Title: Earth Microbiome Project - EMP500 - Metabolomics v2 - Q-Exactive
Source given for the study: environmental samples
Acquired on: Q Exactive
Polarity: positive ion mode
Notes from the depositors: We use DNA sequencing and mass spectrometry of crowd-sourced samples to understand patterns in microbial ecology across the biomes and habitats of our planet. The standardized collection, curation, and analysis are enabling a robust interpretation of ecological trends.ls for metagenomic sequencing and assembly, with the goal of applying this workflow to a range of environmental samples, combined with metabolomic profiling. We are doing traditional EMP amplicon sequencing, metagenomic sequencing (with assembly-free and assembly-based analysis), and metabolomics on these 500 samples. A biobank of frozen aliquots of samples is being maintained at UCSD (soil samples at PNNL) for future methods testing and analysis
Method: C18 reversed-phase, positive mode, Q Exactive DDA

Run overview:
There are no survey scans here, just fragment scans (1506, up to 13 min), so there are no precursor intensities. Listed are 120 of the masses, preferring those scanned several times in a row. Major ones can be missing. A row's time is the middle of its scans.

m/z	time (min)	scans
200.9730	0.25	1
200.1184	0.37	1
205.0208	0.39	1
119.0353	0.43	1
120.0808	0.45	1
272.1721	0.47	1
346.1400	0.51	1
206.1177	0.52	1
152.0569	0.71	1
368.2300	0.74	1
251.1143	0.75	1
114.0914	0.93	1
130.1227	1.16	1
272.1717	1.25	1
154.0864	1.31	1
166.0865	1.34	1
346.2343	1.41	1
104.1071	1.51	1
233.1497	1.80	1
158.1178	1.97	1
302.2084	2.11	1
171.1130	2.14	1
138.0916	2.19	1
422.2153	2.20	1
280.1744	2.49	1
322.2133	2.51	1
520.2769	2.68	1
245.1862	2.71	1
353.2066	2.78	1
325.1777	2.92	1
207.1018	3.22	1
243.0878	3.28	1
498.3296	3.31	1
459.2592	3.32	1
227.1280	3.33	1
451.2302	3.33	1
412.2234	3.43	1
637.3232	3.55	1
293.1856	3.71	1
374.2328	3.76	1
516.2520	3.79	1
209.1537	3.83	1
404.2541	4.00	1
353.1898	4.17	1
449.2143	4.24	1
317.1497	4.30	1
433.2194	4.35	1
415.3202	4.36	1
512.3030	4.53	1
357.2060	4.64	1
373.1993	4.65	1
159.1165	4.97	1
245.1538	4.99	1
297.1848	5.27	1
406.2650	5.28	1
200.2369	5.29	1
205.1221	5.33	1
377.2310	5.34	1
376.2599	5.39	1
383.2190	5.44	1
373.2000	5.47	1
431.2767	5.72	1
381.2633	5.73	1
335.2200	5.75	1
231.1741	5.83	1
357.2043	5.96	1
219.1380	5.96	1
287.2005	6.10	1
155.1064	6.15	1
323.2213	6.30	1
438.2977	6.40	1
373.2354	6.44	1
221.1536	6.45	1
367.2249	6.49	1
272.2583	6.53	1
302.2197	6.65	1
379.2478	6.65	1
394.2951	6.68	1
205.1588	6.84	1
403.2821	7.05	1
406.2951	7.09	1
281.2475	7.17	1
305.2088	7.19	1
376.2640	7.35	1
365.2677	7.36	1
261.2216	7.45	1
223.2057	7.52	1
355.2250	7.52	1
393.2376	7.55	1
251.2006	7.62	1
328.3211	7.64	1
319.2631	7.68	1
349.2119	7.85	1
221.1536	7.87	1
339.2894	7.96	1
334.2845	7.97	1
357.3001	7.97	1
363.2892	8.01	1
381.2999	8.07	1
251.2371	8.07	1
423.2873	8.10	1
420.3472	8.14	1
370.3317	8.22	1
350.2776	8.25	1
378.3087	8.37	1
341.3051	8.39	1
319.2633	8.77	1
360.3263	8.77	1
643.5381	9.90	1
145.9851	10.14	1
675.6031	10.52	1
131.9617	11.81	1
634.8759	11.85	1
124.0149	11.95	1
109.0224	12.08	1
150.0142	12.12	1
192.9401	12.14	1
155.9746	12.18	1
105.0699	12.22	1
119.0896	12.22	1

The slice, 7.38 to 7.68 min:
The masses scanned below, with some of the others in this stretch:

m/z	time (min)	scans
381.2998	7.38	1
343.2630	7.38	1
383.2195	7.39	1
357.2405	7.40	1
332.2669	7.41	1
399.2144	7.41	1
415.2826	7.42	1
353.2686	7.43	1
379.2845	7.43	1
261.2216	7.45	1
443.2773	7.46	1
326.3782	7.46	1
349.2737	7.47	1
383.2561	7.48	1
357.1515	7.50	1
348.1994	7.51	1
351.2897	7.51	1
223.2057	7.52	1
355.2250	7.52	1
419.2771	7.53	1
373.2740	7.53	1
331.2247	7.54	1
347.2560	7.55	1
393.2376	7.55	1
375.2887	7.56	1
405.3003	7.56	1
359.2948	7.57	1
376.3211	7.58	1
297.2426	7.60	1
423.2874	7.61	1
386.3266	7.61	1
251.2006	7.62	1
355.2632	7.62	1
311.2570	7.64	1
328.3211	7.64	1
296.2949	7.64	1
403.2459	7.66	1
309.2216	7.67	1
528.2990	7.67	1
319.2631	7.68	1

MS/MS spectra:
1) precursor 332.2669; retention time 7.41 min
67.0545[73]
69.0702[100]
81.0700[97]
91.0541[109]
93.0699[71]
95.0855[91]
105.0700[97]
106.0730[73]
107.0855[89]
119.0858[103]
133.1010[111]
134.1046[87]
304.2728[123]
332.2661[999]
Best ion formula, uncertain: C22H35O2+. What was isolated is the M+1 isotope of that ion. Estimated probability 0.85.

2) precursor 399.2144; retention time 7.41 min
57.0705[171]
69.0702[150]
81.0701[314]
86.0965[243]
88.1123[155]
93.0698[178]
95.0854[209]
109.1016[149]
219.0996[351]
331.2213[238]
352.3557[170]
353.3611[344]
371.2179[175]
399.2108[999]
Low-mass fragments fit 109.1016 C8H13+, 95.0854 C7H11+, 93.0698 C7H9+, 88.1123 C5H14N+, 86.0965 C5H12N+, 81.0701 C6H9+, 69.0702 C5H9+, 57.0705 C4H9+. Commonly read as 86.0965 (leucine or isoleucine immonium), though other structures fit.

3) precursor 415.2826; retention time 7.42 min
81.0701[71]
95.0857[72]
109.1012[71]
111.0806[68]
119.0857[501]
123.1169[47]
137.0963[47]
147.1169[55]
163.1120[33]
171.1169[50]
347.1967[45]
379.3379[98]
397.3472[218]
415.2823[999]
Likely formula C24H40O4 ([M+Na]+, ion C24H40NaO4+). Estimated probability 0.96.
Assigned peaks:
  81.0701 C6H9+
  95.0857 C7H11+
  109.1012 C8H13+
  111.0806 C7H11O+
  119.0857 C9H11+
  123.1169 C9H15+
  137.0963 C9H13O+
  147.1169 C11H15+
  163.1120 C11H15O+
  171.1169 C13H15+
  415.2823 precursor

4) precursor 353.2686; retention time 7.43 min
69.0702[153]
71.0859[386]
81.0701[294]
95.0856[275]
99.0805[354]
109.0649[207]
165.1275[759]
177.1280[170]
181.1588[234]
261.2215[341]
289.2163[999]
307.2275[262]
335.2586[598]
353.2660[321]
Likely formula C21H36O4 ([M+H]+, ion C21H37O4+). Estimated probability 0.75.
Assigned peaks:
  69.0702 C5H9+
  71.0859 C5H11+
  81.0701 C6H9+
  95.0856 C7H11+
  99.0805 C6H11O+
  109.0649 C7H9O+
  165.1275 C11H17O+
  177.1280 C12H17O+
  181.1588 C12H21O+
  261.2215 C18H29O+
  289.2163 C19H29O2+
  307.2275 C19H31O3+
  335.2586 C21H35O3+
  353.2660 precursor

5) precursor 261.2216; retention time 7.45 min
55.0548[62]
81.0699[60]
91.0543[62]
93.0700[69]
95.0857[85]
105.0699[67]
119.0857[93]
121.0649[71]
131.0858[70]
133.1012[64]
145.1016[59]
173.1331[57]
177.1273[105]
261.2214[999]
Composition C18H29O+; not identified further. Estimated probability 1.00.
Assigned peaks:
  55.0548 C4H7+
  81.0699 C6H9+
  91.0543 C7H7+
  93.0700 C7H9+
  95.0857 C7H11+
  105.0699 C8H9+
  119.0857 C9H11+
  121.0649 C8H9O+
  131.0858 C10H11+
  145.1016 C11H13+
  173.1331 C13H17+
  177.1273 C12H17O+
  261.2214 precursor

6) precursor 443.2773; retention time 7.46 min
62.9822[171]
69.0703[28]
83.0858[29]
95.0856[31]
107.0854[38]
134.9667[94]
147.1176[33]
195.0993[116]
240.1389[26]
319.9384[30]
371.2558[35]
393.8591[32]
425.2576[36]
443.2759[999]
Best ion formula, uncertain: C25H40NaO5+. A better scan would help confirm this.

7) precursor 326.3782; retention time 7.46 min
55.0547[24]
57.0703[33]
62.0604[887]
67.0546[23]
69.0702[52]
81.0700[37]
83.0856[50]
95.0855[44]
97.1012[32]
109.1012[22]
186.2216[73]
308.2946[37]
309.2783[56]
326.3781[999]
Composition C22H48N+; not identified further. A better scan would help confirm this.

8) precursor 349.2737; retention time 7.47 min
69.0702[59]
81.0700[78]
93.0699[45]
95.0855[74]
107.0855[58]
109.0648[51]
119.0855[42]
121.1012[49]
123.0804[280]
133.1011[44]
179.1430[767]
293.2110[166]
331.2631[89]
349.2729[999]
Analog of FA 18:3;O; mass difference +54.0470, +C4H6. Ion C22H37O3+, neutral C22H36O3. The link is tentative.
Assigned peaks:
  69.0702 C5H9+
  81.0700 C6H9+
  93.0699 C7H9+
  95.0855 C7H11+
  107.0855 C8H11+
  109.0648 C7H9O+
  119.0855 C9H11+
  179.1430 C12H19O+
  331.2631 C22H35O2+
  349.2729 precursor

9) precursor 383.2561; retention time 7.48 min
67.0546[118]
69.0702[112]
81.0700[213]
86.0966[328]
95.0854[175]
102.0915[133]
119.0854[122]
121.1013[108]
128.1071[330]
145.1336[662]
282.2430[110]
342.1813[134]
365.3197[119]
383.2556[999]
Low-mass fragments fit 145.1336 C7H17N2O+, 128.1071 C7H14NO+, 119.0854 C9H11+, 102.0915 C5H12NO+, 95.0854 C7H11+, 86.0966 C5H12N+, 81.0700 C6H9+, 69.0702 C5H9+, 67.0546 C5H7+. Commonly read as 86.0966 (leucine or isoleucine immonium), though other structures fit.

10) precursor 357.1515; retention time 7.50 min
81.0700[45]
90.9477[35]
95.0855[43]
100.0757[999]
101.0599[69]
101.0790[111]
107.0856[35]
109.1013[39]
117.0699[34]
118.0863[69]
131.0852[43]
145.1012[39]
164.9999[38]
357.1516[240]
Low-mass fragments fit 118.0863 C5H12NO2+, 101.0599 C5H9O2+, 100.0757 C5H10NO+. Candidate ion formulas, none certain: C12H25N2O10+ 0.09.

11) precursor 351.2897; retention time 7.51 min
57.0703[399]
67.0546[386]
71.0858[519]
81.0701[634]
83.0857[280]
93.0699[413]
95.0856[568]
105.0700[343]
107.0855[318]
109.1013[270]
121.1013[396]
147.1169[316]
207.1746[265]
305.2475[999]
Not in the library, but it fragments like FA 18:3;O offset by +56.0626 = +C4H8. That gives C22H38O3 ([M+H]+). The formula is firmer than the structure.
Assigned peaks:
  57.0703 C4H9+
  67.0546 C5H7+
  71.0858 C5H11+
  81.0701 C6H9+
  83.0857 C6H11+
  93.0699 C7H9+
  95.0856 C7H11+
  105.0700 C8H9+
  107.0855 C8H11+
  109.1013 C8H13+
  147.1169 C11H15+
  207.1746 C14H23O+

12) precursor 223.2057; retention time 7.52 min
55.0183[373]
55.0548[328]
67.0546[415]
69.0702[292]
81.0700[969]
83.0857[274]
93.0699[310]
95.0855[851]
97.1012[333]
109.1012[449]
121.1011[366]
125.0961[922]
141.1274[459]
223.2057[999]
Composition C15H27O+; not identified further. Estimated probability 1.00.
Assigned peaks:
  55.0183 C3H3O+
  55.0548 C4H7+
  67.0546 C5H7+
  69.0702 C5H9+
  81.0700 C6H9+
  83.0857 C6H11+
  93.0699 C7H9+
  95.0855 C7H11+
  97.1012 C7H13+
  109.1012 C8H13+
  125.0961 C8H13O+
  141.1274 C9H17O+
  223.2057 precursor

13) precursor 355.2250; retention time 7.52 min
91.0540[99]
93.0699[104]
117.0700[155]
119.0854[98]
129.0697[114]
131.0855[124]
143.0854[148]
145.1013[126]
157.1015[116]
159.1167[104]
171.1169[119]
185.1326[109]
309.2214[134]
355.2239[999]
Low-mass fragments fit 171.1169 C13H15+, 159.1167 C12H15+, 157.1015 C12H13+, 145.1013 C11H13+, 143.0854 C11H11+, 131.0855 C10H11+, 129.0697 C10H9+, 119.0854 C9H11+, 117.0700 C9H9+, 93.0699 C7H9+, 91.0540 C7H7+. Commonly read as 91.0540 (benzyl or tropylium), though other structures fit.

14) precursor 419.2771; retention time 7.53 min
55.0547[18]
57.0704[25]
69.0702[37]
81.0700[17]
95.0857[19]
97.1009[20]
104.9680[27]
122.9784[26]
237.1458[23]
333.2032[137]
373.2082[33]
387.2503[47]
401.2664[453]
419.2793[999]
Best ion formula, uncertain: C23H40NaO5+. Estimated probability 0.70.
Structure candidates for C23H40O5 [M+Na]+, most likely first:
  CCCCCCCCC(C)C(O)=CC(C)CCC=C(C(=O)OC)C(O)C(C)=O, p=0.09
  Radiclonic acid, CCC(C)CC(C)CC(CO)CC(C)C=C(C)C=C(CC(C)C(=O)O)C(=O)O, p=0.07
  something else, p=0.84
Assigned peaks:
  55.0547 C4H7+
  57.0704 C4H9+
  69.0702 C5H9+
  95.0857 C7H11+
  97.1009 C7H13+
  237.1458 C12H22NaO3+
  333.2032 C18H30NaO4+
  387.2503 C22H36NaO4+
  401.2664 C23H38NaO4+
  419.2793 precursor

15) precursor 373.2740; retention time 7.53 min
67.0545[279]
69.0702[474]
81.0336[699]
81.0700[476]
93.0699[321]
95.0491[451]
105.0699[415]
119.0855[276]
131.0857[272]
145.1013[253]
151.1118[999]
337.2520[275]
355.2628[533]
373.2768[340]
Composition C24H37O3+; not identified further. Estimated probability 0.98.
Structure candidates for C24H38O4 [M+H-H2O]+, most likely first:
  CCCCCC1(C(O)C=CC2=C(CCCCCCC(=O)O)C(=O)CC2)CCC1, p=0.07
  CCCCCC(O)(CC=CC1C=CC(=O)C1CCCCCCC(=O)O)C1CC1, p=0.04
  something else, p=0.89
Assigned peaks:
  67.0545 C5H7+
  69.0702 C5H9+
  81.0336 C5H5O+
  81.0700 C6H9+
  93.0699 C7H9+
  95.0491 C6H7O+
  105.0699 C8H9+
  119.0855 C9H11+
  131.0857 C10H11+
  145.1013 C11H13+
  151.1118 C10H15O+
  337.2520 C24H33O+
  355.2628 C24H35O2+
  373.2768 precursor

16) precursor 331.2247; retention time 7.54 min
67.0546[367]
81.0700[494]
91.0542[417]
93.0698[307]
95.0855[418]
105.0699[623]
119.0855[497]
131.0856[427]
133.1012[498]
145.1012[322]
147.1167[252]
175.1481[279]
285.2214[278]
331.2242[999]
Best ion formula, uncertain: C19H32NaO3+. This ion alone may not settle the call. Estimated probability 0.89.
Assigned peaks:
  67.0546 C5H7+
  81.0700 C6H9+
  91.0542 C7H7+
  93.0698 C7H9+
  95.0855 C7H11+
  105.0699 C8H9+
  119.0855 C9H11+
  131.0856 C10H11+
  145.1012 C11H13+
  147.1167 C11H15+
  175.1481 C13H19+
  331.2242 precursor

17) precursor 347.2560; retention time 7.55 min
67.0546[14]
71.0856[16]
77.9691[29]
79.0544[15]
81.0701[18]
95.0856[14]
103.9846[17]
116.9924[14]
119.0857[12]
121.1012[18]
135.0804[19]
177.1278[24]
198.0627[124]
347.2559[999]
Composition C20H36NaO3+; not identified further. This ion alone may not settle the call.

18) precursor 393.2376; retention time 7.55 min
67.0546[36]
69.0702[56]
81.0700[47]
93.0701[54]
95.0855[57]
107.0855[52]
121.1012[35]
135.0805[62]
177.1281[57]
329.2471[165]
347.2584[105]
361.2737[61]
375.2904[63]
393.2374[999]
Low-mass fragments fit 135.0805 C9H11O+, 107.0855 C8H11+, 95.0855 C7H11+, 93.0701 C7H9+, 81.0700 C6H9+, 69.0702 C5H9+, 67.0546 C5H7+.

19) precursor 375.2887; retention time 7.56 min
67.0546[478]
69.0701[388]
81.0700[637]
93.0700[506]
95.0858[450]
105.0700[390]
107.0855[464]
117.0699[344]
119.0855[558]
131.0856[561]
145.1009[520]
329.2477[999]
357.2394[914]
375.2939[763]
Composition C24H39O3+; not identified further. Estimated probability 0.93.
Assigned peaks:
  67.0546 C5H7+
  69.0701 C5H9+
  81.0700 C6H9+
  93.0700 C7H9+
  95.0858 C7H11+
  105.0700 C8H9+
  107.0855 C8H11+
  117.0699 C9H9+
  119.0855 C9H11+
  131.0856 C10H11+
  145.1009 C11H13+
  329.2477 C22H33O2+

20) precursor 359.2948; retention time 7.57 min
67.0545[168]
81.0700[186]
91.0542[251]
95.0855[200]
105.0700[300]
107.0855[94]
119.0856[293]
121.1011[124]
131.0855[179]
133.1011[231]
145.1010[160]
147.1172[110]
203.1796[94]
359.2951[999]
Composition C24H39O2+; not identified further. Estimated probability 1.00. Likely class: Fatty Acyls.
Assigned peaks:
  67.0545 C5H7+
  81.0700 C6H9+
  91.0542 C7H7+
  95.0855 C7H11+
  105.0700 C8H9+
  107.0855 C8H11+
  119.0856 C9H11+
  131.0855 C10H11+
  145.1010 C11H13+
  147.1172 C11H15+
  203.1796 C15H23+
  359.2951 precursor

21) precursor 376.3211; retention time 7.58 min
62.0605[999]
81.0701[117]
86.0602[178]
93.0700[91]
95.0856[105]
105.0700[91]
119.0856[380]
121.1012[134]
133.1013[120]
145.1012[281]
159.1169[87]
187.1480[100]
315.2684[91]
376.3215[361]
N-acylethanolamine; NAE 22:4; C24H41NO2; [M+H]+.
Assigned peaks:
  62.0605 C2H8NO+
  81.0701 C6H9+
  86.0602 C4H8NO+
  93.0700 C7H9+
  95.0856 C7H11+
  105.0700 C8H9+
  119.0856 C9H11+
  145.1012 C11H13+
  159.1169 C12H15+
  187.1480 C14H19+
  315.2684 C22H35O+
  376.3215 precursor

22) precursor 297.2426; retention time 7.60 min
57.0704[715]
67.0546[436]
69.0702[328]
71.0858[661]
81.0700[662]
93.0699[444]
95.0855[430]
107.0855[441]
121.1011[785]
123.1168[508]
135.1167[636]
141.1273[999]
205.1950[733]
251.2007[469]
Composition C18H33O3+; not identified further. Estimated probability 1.00.
Assigned peaks:
  57.0704 C4H9+
  67.0546 C5H7+
  69.0702 C5H9+
  71.0858 C5H11+
  81.0700 C6H9+
  93.0699 C7H9+
  95.0855 C7H11+
  107.0855 C8H11+
  123.1168 C9H15+
  135.1167 C10H15+
  141.1273 C9H17O+
  205.1950 C15H25+
  251.2007 C16H27O2+

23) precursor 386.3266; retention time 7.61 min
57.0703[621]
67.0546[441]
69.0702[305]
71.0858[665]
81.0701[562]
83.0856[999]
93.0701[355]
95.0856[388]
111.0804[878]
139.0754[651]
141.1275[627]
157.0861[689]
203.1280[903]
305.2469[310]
Best ion formula, uncertain: C22H44NO4+. Estimated probability 0.74.
Assigned peaks:
  57.0703 C4H9+
  67.0546 C5H7+
  69.0702 C5H9+
  71.0858 C5H11+
  81.0701 C6H9+
  83.0856 C6H11+
  93.0701 C7H9+
  95.0856 C7H11+
  111.0804 C7H11O+
  139.0754 C8H11O2+
  141.1275 C9H17O+
  157.0861 C8H13O3+
  203.1280 C10H19O4+
  305.2469 C20H33O2+

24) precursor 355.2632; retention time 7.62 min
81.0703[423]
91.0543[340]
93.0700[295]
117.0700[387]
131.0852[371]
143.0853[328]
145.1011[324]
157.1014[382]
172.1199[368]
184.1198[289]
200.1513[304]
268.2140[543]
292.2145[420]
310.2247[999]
Composition C24H35O2+; not identified further. A better scan would help confirm this. Estimated probability 0.98.
Assigned peaks:
  81.0703 C6H9+
  91.0543 C7H7+
  93.0700 C7H9+
  117.0700 C9H9+
  131.0852 C10H11+
  143.0853 C11H11+
  145.1011 C11H13+
  157.1014 C12H13+

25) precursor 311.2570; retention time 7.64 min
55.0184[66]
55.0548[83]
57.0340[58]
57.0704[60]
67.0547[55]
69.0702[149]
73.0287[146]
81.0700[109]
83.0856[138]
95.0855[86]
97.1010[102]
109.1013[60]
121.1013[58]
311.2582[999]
Composition C19H35O3+; not identified further. Estimated probability 1.00. Likely class: Glycerolipids.
Assigned peaks:
  55.0184 C3H3O+
  55.0548 C4H7+
  57.0340 C3H5O+
  57.0704 C4H9+
  67.0547 C5H7+
  69.0702 C5H9+
  73.0287 C3H5O2+
  81.0700 C6H9+
  83.0856 C6H11+
  95.0855 C7H11+
  97.1010 C7H13+
  109.1013 C8H13+
  311.2582 precursor

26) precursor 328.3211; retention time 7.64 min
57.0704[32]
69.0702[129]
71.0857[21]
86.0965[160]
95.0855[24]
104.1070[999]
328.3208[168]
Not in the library, but it fragments like Pentadecanoyl Ethanolamide (CCCCCCCCCCCCCCC(=O)NCCO) offset by +42.0470 = +C3H6. Formula C20H41NO2, [M+H]+. Probably C3H6 more (longer chain); the site is not known. The link is tentative.
Assigned peaks:
  57.0704 C4H9+
  69.0702 C5H9+
  71.0857 C5H11+
  95.0855 C7H11+
  104.1070 C5H14NO+
  328.3208 precursor

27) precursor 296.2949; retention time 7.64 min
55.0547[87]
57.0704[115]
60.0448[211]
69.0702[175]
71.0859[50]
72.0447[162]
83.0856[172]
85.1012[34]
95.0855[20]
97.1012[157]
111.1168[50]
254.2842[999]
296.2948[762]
Composition C19H38NO+; not identified further. Estimated probability 1.00.
Assigned peaks:
  55.0547 C4H7+
  57.0704 C4H9+
  60.0448 C2H6NO+
  69.0702 C5H9+
  71.0859 C5H11+
  72.0447 C3H6NO+
  83.0856 C6H11+
  97.1012 C7H13+
  111.1168 C8H15+
  254.2842 C17H36N+
  296.2948 precursor

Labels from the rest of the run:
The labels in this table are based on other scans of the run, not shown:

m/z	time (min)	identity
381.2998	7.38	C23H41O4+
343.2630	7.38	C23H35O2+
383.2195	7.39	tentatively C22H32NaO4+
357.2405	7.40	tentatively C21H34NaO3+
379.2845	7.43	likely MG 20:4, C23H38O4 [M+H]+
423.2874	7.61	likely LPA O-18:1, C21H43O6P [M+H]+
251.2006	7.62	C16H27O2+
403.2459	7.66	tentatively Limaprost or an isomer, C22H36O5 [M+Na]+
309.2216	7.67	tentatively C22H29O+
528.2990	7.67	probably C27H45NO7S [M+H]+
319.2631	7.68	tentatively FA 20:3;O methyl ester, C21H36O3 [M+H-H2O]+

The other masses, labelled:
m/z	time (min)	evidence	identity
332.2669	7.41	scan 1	perhaps an isotope peak of C22H35O2+
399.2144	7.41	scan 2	unlabelled
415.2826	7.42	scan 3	probably C24H40O4 [M+Na]+
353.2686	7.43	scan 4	probably C21H36O4 [M+H]+
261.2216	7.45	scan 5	C18H29O+
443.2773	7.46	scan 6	tentatively C25H40NaO5+
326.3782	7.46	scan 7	probably C22H48N+
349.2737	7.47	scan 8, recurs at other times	C22H37O3+ (perhaps background, or a peak's tail)
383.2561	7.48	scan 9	unlabelled
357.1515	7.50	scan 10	unlabelled
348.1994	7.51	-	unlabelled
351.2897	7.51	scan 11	probably C22H38O3 [M+H]+
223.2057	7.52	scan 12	C15H27O+
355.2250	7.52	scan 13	unlabelled
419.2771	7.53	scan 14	tentatively C23H40NaO5+
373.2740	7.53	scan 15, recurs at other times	C24H37O3+ (perhaps background, or a peak's tail)
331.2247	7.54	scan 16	tentatively C19H32NaO3+
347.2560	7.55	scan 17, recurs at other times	probably C20H36NaO3+ (perhaps background, or a peak's tail)
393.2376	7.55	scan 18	unlabelled
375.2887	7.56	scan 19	C24H39O3+
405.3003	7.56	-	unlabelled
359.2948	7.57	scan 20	C24H39O2+
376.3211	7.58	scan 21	NAE 22:4, C24H41NO2 [M+H]+
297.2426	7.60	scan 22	C18H33O3+
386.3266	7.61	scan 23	tentatively C22H44NO4+
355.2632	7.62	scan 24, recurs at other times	probably C24H35O2+ (perhaps background, or a peak's tail)
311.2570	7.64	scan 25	C19H35O3+
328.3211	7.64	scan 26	probably C20H41NO2 [M+H]+
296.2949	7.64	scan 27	C19H38NO+